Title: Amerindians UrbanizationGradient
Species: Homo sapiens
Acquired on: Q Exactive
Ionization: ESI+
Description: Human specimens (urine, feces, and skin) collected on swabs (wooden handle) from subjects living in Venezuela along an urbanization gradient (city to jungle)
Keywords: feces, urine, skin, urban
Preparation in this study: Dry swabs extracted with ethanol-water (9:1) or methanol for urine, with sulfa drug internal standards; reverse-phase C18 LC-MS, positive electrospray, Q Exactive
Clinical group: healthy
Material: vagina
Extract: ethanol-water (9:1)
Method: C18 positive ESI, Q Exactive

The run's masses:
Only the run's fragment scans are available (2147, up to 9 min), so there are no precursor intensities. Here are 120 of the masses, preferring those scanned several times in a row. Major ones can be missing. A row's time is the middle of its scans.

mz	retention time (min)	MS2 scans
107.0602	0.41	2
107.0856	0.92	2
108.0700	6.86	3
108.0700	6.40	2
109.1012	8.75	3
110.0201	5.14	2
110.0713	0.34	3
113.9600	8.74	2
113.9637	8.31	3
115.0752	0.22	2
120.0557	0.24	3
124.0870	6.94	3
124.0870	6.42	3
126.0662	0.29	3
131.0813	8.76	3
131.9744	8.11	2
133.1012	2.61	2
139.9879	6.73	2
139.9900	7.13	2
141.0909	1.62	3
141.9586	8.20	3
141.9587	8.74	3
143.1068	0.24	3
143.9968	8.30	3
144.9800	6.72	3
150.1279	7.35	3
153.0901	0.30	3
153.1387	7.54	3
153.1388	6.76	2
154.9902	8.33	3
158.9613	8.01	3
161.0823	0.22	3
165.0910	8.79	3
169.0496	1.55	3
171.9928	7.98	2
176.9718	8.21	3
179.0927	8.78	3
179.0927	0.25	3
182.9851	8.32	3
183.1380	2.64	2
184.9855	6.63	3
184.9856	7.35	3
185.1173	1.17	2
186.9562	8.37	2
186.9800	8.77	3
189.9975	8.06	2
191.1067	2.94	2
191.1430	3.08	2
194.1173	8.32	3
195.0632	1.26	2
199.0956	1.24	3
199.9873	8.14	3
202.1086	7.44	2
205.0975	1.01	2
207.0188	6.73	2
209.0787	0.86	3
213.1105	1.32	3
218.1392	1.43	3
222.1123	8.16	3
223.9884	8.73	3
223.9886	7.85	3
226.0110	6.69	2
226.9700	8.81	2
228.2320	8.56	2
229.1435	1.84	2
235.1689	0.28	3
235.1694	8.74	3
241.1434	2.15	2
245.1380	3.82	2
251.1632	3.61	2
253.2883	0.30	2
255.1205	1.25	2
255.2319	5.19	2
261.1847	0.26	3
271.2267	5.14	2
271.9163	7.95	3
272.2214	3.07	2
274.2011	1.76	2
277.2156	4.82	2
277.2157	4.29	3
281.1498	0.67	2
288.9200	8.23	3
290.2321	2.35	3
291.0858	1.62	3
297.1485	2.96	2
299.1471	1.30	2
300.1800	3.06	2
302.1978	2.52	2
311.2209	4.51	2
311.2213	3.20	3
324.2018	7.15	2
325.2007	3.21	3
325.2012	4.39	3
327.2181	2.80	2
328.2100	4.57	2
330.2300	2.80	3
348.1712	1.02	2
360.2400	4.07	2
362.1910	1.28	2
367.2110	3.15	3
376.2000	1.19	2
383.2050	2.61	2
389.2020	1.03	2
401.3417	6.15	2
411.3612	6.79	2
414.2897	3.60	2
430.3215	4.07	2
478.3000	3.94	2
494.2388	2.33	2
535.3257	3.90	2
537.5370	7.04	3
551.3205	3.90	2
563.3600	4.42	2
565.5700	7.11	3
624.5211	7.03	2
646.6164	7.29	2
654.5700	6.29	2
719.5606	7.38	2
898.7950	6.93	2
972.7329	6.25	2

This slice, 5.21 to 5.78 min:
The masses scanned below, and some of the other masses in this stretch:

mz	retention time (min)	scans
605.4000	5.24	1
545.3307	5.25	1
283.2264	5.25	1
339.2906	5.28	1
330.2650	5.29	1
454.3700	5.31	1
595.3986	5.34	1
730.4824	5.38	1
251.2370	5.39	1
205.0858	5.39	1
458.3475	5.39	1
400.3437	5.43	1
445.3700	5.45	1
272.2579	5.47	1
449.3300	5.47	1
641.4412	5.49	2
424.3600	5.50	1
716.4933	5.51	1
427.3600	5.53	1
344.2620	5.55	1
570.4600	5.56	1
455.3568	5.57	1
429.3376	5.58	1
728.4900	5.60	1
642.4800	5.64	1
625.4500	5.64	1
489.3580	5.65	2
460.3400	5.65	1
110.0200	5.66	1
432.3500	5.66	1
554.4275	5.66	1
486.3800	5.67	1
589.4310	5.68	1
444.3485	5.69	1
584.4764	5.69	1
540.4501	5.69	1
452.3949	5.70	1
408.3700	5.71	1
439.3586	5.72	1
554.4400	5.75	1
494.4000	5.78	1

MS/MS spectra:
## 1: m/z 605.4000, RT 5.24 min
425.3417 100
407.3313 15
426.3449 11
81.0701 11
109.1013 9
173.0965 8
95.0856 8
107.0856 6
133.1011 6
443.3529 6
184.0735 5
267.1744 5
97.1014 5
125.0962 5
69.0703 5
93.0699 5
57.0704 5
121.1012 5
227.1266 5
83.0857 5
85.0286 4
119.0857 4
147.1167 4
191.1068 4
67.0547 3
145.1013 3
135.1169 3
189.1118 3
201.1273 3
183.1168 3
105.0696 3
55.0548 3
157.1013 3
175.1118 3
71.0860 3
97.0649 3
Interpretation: Likely formula C35H56O8 ([M+H]+, ion C35H57O8+). Confidence 0.76.
Peak assignments: 443.3529 C29H47O3+; 425.3417 C29H45O2+; 407.3313 C29H43O+; 267.1744 C19H23O+; 227.1266 C12H19O4+; 173.0965 C12H13O+; 109.1013 C8H13+; 107.0856 C8H11+; 97.1014 C7H13+; 95.0856 C7H11+; 93.0699 C7H9+; 83.0857 C6H11+; 81.0701 C6H9+; 69.0703 C5H9+; 57.0704 C4H9+

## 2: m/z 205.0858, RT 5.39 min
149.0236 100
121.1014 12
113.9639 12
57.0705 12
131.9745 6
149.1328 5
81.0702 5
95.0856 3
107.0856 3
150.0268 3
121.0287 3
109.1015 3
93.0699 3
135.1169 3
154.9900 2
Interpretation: [M+H-H2O]+ of C12H14O4; best candidate, uncertain: Monobutyl phthalate, CCCCOC(=O)c1ccccc1C(=O)O. Confidence 0.56. Likely class: Benzene and substituted derivatives.
Possible structures for C12H14O4 [M+H-H2O]+ (probability): 0.56 Monobutyl phthalate, CCCCOC(=O)c1ccccc1C(=O)O; 0.44 none of these
Peak assignments: 149.0236 C8H5O3+ (loss of C4H8); 81.0702 C6H9+; 57.0705 C4H9+

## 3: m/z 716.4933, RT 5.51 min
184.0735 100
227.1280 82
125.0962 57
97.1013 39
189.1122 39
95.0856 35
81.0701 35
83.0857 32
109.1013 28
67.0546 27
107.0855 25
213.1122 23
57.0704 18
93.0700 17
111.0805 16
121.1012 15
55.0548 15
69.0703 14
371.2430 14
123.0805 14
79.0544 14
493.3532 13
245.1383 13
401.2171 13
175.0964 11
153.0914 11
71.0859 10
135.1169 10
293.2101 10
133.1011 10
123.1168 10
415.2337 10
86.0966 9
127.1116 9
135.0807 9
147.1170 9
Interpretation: Low-mass fragments fit 147.1170 C11H15+, 135.1169 C10H15+, 123.1168 C9H15+, 109.1013 C8H13+, 107.0855 C8H11+, 97.1013 C7H13+, 95.0856 C7H11+, 93.0700 C7H9+, 86.0966 C5H12N+, 83.0857 C6H11+, 81.0701 C6H9+, 79.0544 C6H7+, 71.0859 C5H11+, 69.0703 C5H9+, 67.0546 C5H7+, 57.0704 C4H9+, 55.0548 C4H7+.

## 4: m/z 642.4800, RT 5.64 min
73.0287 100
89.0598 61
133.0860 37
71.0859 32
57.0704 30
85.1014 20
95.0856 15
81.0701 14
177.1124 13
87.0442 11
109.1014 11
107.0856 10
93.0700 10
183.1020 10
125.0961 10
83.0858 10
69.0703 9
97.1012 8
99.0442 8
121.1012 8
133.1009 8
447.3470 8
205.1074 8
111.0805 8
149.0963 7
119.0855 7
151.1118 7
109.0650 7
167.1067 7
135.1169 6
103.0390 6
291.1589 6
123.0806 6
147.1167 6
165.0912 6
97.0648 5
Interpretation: Likely formula C32H64O11 ([M+NH4]+, ion C32H68NO11+). A better scan would help confirm this. Confidence 0.90.
Possible structures for C32H64O11 [M+NH4]+ (probability): 0.13 CCCCCCCCCCCCCOCCOCCOCCOCCOCCOCCOCCOCCOCCOC=O (in silico); 0.05 CCCCCCCCCCCCCOCCOCCOCCOCCOCCOCCOCCOCCOCCC(=O)O; 0.82 none of these
Peak assignments: 291.1589 C17H23O4+; 205.1074 C9H17O5+; 183.1020 C10H15O3+; 177.1124 C8H17O4+; 167.1067 C10H15O2+; 165.0912 C10H13O2+; 151.1118 C10H15O+; 149.0963 C10H13O+; 147.1167 C11H15+; 135.1169 C10H15+; 119.0855 C9H11+; 111.0805 C7H11O+; 109.1014 C8H13+; 109.0650 C7H9O+; 107.0856 C8H11+; 103.0390 C4H7O3+; 99.0442 C5H7O2+; 97.1012 C7H13+; 97.0648 C6H9O+; 95.0856 C7H11+; 93.0700 C7H9+; 89.0598 C4H9O2+; 87.0442 C4H7O2+; 85.1014 C6H13+; 83.0858 C6H11+; 81.0701 C6H9+; 73.0287 C3H5O2+; 71.0859 C5H11+; 69.0703 C5H9+; 57.0704 C4H9+

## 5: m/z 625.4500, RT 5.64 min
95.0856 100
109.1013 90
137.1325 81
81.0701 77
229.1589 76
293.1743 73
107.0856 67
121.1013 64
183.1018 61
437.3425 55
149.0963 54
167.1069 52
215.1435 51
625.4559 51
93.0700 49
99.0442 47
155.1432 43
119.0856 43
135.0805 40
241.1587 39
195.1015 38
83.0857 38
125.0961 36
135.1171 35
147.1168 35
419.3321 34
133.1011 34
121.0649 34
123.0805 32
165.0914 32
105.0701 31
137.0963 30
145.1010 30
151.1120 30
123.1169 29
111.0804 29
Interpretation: Comes out with scan 4, and together they fit one molecule, C32H64O11, as [M+NH4]+ there and [M+H]+ here. So this ion is probably C32H65O11+.
Peak assignments: 625.4559 precursor; 293.1743 C17H25O4+; 241.1587 C17H21O+; 229.1589 C16H21O+; 215.1435 C15H19O+; 195.1015 C11H15O3+; 183.1018 C10H15O3+; 167.1069 C10H15O2+; 165.0914 C10H13O2+; 155.1432 C10H19O+; 151.1120 C10H15O+; 149.0963 C10H13O+; 147.1168 C11H15+; 145.1010 C11H13+; 137.1325 C10H17+; 137.0963 C9H13O+; 135.1171 C10H15+; 135.0805 C9H11O+; 123.1169 C9H15+; 121.0649 C8H9O+; 119.0856 C9H11+; 111.0804 C7H11O+; 109.1013 C8H13+; 107.0856 C8H11+; 105.0701 C8H9+; 99.0442 C5H7O2+; 95.0856 C7H11+; 93.0700 C7H9+; 83.0857 C6H11+; 81.0701 C6H9+

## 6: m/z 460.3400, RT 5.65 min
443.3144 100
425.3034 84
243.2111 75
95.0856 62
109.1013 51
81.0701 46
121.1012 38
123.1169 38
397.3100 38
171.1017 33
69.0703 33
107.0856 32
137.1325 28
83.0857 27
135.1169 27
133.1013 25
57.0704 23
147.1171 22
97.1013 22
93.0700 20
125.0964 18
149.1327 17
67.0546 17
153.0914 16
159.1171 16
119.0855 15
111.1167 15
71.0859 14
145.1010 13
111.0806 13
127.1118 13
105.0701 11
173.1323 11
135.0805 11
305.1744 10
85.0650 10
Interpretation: Tentative formulas, best first: C28H46NO4+, score 0.64. If C28H46NO4+: peaks explained: 443.3144 C28H43O4+, 425.3034 C28H41O3+, 397.3100 C27H41O2+, 305.1744 C18H25O4+, 243.2111 C18H27+, 173.1323 C13H17+, 171.1017 C9H15O3+, 159.1171 C12H15+, 153.0914 C9H13O2+, 149.1327 C11H17+, 147.1171 C11H15+, 145.1010 C11H13+, 137.1325 C10H17+, 135.1169 C10H15+, 135.0805 C9H11O+, 127.1118 C8H15O+, 123.1169 C9H15+, 119.0855 C9H11+, 111.1167 C8H15+, 111.0806 C7H11O+, 109.1013 C8H13+, 107.0856 C8H11+, 105.0701 C8H9+, 97.1013 C7H13+, 95.0856 C7H11+, 93.0700 C7H9+, 85.0650 C5H9O+, 83.0857 C6H11+, 81.0701 C6H9+, 71.0859 C5H11+, 69.0703 C5H9+, 67.0546 C5H7+, 57.0704 C4H9+. Precursor loses NH3 to 443.3144, H2O + NH3 to 425.3034.

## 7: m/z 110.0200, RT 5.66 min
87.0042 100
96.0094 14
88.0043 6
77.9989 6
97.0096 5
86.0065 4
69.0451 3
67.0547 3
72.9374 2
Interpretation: Reads as inorganic or metal-containing ion. A better scan would help confirm this. Confidence 0.90.

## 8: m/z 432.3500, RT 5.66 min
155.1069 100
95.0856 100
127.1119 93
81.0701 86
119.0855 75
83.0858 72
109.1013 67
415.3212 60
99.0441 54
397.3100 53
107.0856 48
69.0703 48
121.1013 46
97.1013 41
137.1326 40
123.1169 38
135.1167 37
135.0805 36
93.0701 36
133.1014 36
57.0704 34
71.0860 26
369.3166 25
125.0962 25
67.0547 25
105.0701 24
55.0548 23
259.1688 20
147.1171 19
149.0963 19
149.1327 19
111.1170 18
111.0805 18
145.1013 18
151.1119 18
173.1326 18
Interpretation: Tentative composition C27H46NO3+. A better scan would help confirm this. Confidence 0.76.
Peak assignments: 415.3212 C27H43O3+ (loss of NH3); 397.3100 C27H41O2+ (loss of H2O + NH3); 369.3166 C26H41O+ (loss of CH5NO2); 259.1688 C17H23O2+; 173.1326 C13H17+; 155.1069 C9H15O2+; 151.1119 C10H15O+; 149.1327 C11H17+; 149.0963 C10H13O+; 147.1171 C11H15+; 145.1013 C11H13+; 137.1326 C10H17+; 135.1167 C10H15+; 135.0805 C9H11O+; 127.1119 C8H15O+; 123.1169 C9H15+; 119.0855 C9H11+; 111.1170 C8H15+; 111.0805 C7H11O+; 109.1013 C8H13+; 107.0856 C8H11+; 105.0701 C8H9+; 99.0441 C5H7O2+; 97.1013 C7H13+; 95.0856 C7H11+; 93.0701 C7H9+; 83.0858 C6H11+; 81.0701 C6H9+; 71.0860 C5H11+; 69.0703 C5H9+; 67.0547 C5H7+; 57.0704 C4H9+; 55.0548 C4H7+

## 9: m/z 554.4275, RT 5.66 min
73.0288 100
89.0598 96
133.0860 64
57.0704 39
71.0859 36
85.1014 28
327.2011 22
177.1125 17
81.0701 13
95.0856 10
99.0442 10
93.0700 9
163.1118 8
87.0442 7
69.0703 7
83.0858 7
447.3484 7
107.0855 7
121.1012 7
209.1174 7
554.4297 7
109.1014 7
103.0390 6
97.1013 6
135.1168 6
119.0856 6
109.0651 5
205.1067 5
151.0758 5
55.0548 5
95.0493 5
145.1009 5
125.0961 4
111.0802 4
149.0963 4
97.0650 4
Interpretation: Likely formula C28H56O9 ([M+NH4]+, ion C28H60NO9+). A better scan would help confirm this. Confidence 0.91.
Possible structures for C28H56O9 [M+NH4]+ (probability): 0.23 CCCCCCCCCCCCCC(=O)OCCOCCOCCOCCOCCOCCOCCO; 0.77 none of these
Peak assignments: 554.4297 precursor; 327.2011 C14H31O8+; 209.1174 C12H17O3+; 205.1067 C9H17O5+; 177.1125 C8H17O4+; 163.1118 C11H15O+; 151.0758 C9H11O2+; 149.0963 C10H13O+; 145.1009 C11H13+; 135.1168 C10H15+; 119.0856 C9H11+; 111.0802 C7H11O+; 109.1014 C8H13+; 109.0651 C7H9O+; 107.0855 C8H11+; 103.0390 C4H7O3+; 99.0442 C5H7O2+; 97.1013 C7H13+; 97.0650 C6H9O+; 95.0856 C7H11+; 95.0493 C6H7O+; 93.0700 C7H9+; 89.0598 C4H9O2+; 87.0442 C4H7O2+; 85.1014 C6H13+; 83.0858 C6H11+; 81.0701 C6H9+; 73.0288 C3H5O2+; 71.0859 C5H11+; 69.0703 C5H9+; 57.0704 C4H9+; 55.0548 C4H7+

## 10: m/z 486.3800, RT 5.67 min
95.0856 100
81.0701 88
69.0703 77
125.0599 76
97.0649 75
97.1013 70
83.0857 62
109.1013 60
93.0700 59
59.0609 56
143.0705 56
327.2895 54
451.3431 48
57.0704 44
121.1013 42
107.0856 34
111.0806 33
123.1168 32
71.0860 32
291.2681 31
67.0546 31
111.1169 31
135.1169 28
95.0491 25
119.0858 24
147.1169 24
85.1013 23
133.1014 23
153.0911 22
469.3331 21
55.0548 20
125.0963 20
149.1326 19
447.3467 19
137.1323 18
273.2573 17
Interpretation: Tentative composition C27H52NO6+. Confidence 0.59.
Peak assignments: 451.3431 C27H47O5+ (loss of H2O + NH3); 327.2895 C20H39O3+; 291.2681 C20H35O+; 153.0911 C9H13O2+; 149.1326 C11H17+; 147.1169 C11H15+; 143.0705 C7H11O3+; 137.1323 C10H17+; 135.1169 C10H15+; 125.0599 C7H9O2+; 123.1168 C9H15+; 119.0858 C9H11+; 111.1169 C8H15+; 111.0806 C7H11O+; 109.1013 C8H13+; 107.0856 C8H11+; 97.1013 C7H13+; 97.0649 C6H9O+; 95.0856 C7H11+; 95.0491 C6H7O+; 93.0700 C7H9+; 85.1013 C6H13+; 83.0857 C6H11+; 81.0701 C6H9+; 71.0860 C5H11+; 69.0703 C5H9+; 67.0546 C5H7+; 57.0704 C4H9+; 55.0548 C4H7+

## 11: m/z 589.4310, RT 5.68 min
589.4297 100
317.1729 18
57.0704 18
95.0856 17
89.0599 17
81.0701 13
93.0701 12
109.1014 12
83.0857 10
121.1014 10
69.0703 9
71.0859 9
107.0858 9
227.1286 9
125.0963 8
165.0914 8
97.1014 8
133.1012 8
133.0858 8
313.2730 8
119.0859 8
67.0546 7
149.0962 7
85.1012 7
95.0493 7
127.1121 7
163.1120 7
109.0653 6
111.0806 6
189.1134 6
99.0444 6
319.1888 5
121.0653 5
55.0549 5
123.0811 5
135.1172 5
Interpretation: [M+Na]+ of C30H62O9; a weak lead is CCCCCCCCCCCCCCOCCOCCOCCOCCOCCOCCOCCOCCO or something close to it. Confidence 0.63. Likely class: Organooxygen compounds. This ion alone may not settle the call.
Peak assignments: 589.4297 precursor; 313.2730 C19H37O3+; 227.1286 C12H19O4+; 189.1134 C9H17O4+; 165.0914 C10H13O2+; 163.1120 C11H15O+; 149.0962 C10H13O+; 135.1172 C10H15+; 127.1121 C8H15O+; 121.0653 C8H9O+; 119.0859 C9H11+; 111.0806 C7H11O+; 109.1014 C8H13+; 109.0653 C7H9O+; 107.0858 C8H11+; 99.0444 C5H7O2+; 97.1014 C7H13+; 95.0856 C7H11+; 95.0493 C6H7O+; 93.0701 C7H9+; 89.0599 C4H9O2+; 85.1012 C6H13+; 83.0857 C6H11+; 81.0701 C6H9+; 71.0859 C5H11+; 69.0703 C5H9+; 67.0546 C5H7+; 57.0704 C4H9+; 55.0549 C4H7+

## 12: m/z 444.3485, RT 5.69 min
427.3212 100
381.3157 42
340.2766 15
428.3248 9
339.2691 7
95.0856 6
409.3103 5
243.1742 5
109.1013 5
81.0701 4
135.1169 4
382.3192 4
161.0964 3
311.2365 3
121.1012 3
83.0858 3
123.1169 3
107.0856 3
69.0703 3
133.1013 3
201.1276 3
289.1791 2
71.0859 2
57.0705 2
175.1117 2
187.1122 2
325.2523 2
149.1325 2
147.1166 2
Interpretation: Tentative composition C28H46NO3+. This ion alone may not settle the call. Confidence 0.60.
Peak assignments: 427.3212 C28H43O3+ (loss of NH3); 409.3103 C28H41O2+ (loss of H2O + NH3); 381.3157 C27H41O+ (loss of CH5NO2); 340.2766 C24H36O+•; 339.2691 C24H35O+; 243.1742 C17H23O+; 109.1013 C8H13+; 95.0856 C7H11+; 81.0701 C6H9+

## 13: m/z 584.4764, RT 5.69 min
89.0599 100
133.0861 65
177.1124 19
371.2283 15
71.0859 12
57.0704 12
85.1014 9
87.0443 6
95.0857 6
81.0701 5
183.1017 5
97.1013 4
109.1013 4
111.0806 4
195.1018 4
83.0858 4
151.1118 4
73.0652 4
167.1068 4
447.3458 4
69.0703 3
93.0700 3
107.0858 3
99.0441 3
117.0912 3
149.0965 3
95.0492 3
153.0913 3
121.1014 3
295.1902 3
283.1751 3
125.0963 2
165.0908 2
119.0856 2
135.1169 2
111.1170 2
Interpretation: Appears at about the same time as scan 11, and the two masses fit one molecule, C30H62O9, as [M+Na]+ there and [M+NH4]+ here. [M+NH4]+ of C30H62O9; a weak lead is CCCCCCCCCCCCCCOCCOCCOCCOCCOCCOCCOCCOCCO or something close to it. Confidence 0.52. Likely class: Organooxygen compounds.
Possible structures for C30H62O9 [M+NH4]+ (probability): 0.34 CCCCCCCCCCCCCCOCCOCCOCCOCCOCCOCCOCCOCCO; 0.66 none of these
Peak assignments: 371.2283 C16H35O9+; 195.1018 C11H15O3+; 183.1017 C10H15O3+; 177.1124 C8H17O4+; 111.0806 C7H11O+; 109.1013 C8H13+; 97.1013 C7H13+; 95.0857 C7H11+; 89.0599 C4H9O2+; 87.0443 C4H7O2+; 85.1014 C6H13+; 83.0858 C6H11+; 81.0701 C6H9+; 71.0859 C5H11+; 57.0704 C4H9+

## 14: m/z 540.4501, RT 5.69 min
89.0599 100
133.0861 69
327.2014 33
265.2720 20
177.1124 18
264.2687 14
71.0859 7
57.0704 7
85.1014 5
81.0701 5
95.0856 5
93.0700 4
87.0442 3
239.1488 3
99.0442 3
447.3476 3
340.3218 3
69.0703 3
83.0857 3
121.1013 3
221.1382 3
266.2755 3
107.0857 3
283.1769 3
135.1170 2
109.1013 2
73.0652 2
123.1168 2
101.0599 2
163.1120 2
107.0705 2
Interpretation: [M+NH4]+ of C28H58O8; a weak lead is CCCCCCCCCCCCCCOCCOCCOCCOCCOCCOCCOCCO or something close to it. Confidence 0.51. Likely class: Organooxygen compounds. A better scan would help confirm this.
Possible structures for C28H58O8 [M+NH4]+ (probability): 0.36 CCCCCCCCCCCCCCOCCOCCOCCOCCOCCOCCOCCO; 0.64 none of these
Peak assignments: 327.2014 C14H31O8+; 264.2687 C18H34N+; 95.0856 C7H11+; 85.1014 C6H13+; 81.0701 C6H9+; 71.0859 C5H11+; 57.0704 C4H9+

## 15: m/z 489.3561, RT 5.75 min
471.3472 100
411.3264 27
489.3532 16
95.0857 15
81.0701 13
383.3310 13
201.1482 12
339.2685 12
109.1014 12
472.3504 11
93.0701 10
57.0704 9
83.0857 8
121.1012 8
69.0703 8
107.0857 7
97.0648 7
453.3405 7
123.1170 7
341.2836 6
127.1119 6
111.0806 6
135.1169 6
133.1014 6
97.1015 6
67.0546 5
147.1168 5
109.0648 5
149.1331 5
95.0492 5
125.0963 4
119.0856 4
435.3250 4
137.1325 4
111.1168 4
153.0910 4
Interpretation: Tentative composition C30H49O5+. Confidence 0.59.
Peak assignments: 489.3532 precursor; 471.3472 C30H47O4+ (loss of H2O); 435.3250 C30H43O2+ (loss of 3 H2O); 411.3264 C28H43O2+ (loss of C2H6O3); 383.3310 C27H43O+; 341.2836 C24H37O+; 339.2685 C24H35O+; 201.1482 C11H21O3+; 149.1331 C11H17+; 147.1168 C11H15+; 137.1325 C10H17+; 135.1169 C10H15+; 127.1119 C8H15O+; 123.1170 C9H15+; 119.0856 C9H11+; 111.1168 C8H15+; 111.0806 C7H11O+; 109.1014 C8H13+; 109.0648 C7H9O+; 107.0857 C8H11+; 97.1015 C7H13+; 97.0648 C6H9O+; 95.0857 C7H11+; 95.0492 C6H7O+; 93.0701 C7H9+; 83.0857 C6H11+; 81.0701 C6H9+; 69.0703 C5H9+; 67.0546 C5H7+; 57.0704 C4H9+

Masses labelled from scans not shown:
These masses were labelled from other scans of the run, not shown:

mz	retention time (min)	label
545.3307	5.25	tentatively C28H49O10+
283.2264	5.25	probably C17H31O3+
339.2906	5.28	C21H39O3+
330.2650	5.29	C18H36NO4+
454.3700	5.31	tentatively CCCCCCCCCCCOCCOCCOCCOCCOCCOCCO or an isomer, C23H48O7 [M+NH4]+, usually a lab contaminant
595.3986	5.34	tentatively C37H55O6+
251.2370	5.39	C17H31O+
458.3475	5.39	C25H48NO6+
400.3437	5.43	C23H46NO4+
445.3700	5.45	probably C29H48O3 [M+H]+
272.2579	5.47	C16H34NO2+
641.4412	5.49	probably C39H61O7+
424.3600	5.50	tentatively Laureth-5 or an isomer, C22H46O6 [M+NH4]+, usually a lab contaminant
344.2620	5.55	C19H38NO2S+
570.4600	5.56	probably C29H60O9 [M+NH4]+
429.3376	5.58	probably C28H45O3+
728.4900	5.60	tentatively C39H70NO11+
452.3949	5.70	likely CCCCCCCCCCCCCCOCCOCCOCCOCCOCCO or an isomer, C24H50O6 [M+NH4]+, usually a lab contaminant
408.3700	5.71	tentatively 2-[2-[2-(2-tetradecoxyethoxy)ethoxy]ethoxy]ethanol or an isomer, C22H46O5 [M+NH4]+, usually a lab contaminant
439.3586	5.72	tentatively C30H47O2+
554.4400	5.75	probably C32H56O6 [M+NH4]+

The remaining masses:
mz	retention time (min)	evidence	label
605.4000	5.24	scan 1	probably C35H56O8 [M+H]+
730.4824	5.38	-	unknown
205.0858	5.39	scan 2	tentatively Monobutyl phthalate, C12H14O4 [M+H-H2O]+, usually a lab contaminant
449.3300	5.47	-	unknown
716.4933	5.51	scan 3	unknown
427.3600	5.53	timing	probably [M+H-H2O]+ of the molecule that gives 445.3700 (C29H48O3)
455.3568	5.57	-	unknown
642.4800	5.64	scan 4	probably C32H64O11 [M+NH4]+
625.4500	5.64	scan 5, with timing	probably [M+H]+ of the molecule that gives 642.4800 (C32H64O11)
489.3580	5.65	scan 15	tentatively C30H49O5+
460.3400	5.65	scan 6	unknown
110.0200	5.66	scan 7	probably an inorganic or metal-containing ion
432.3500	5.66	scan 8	tentatively C27H46NO3+
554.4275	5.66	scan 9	probably C28H56O9 [M+NH4]+
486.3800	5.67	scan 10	tentatively C27H52NO6+
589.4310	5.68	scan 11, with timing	probably [M+Na]+ of the molecule that gives 584.4764 (tentatively CCCCCCCCCCCCCCOCCOCCOCCOCCOCCOCCOCCOCCO or an isomer), usually a lab contaminant
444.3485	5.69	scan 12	tentatively C28H46NO3+
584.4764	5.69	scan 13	tentatively CCCCCCCCCCCCCCOCCOCCOCCOCCOCCOCCOCCOCCO or an isomer, C30H62O9 [M+NH4]+, usually a lab contaminant
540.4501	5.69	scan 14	tentatively CCCCCCCCCCCCCCOCCOCCOCCOCCOCCOCCOCCO or an isomer, C28H58O8 [M+NH4]+, usually a lab contaminant
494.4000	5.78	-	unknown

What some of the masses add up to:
- At 5.45 min, 2 masses probably come from one molecule, C29H48O3: 445.3700 [M+H]+ and 427.3600 [M+H-H2O]+.
- At 5.64 min, 2 masses probably come from one molecule, C32H64O11: 642.4800 [M+NH4]+ and 625.4500 [M+H]+.
- At 5.69 min, 2 masses probably come from one molecule, tentatively CCCCCCCCCCCCCCOCCOCCOCCOCCOCCOCCOCCOCCO or an isomer (C30H62O9), usually a lab contaminant: 584.4764 [M+NH4]+ and 589.4310 [M+Na]+.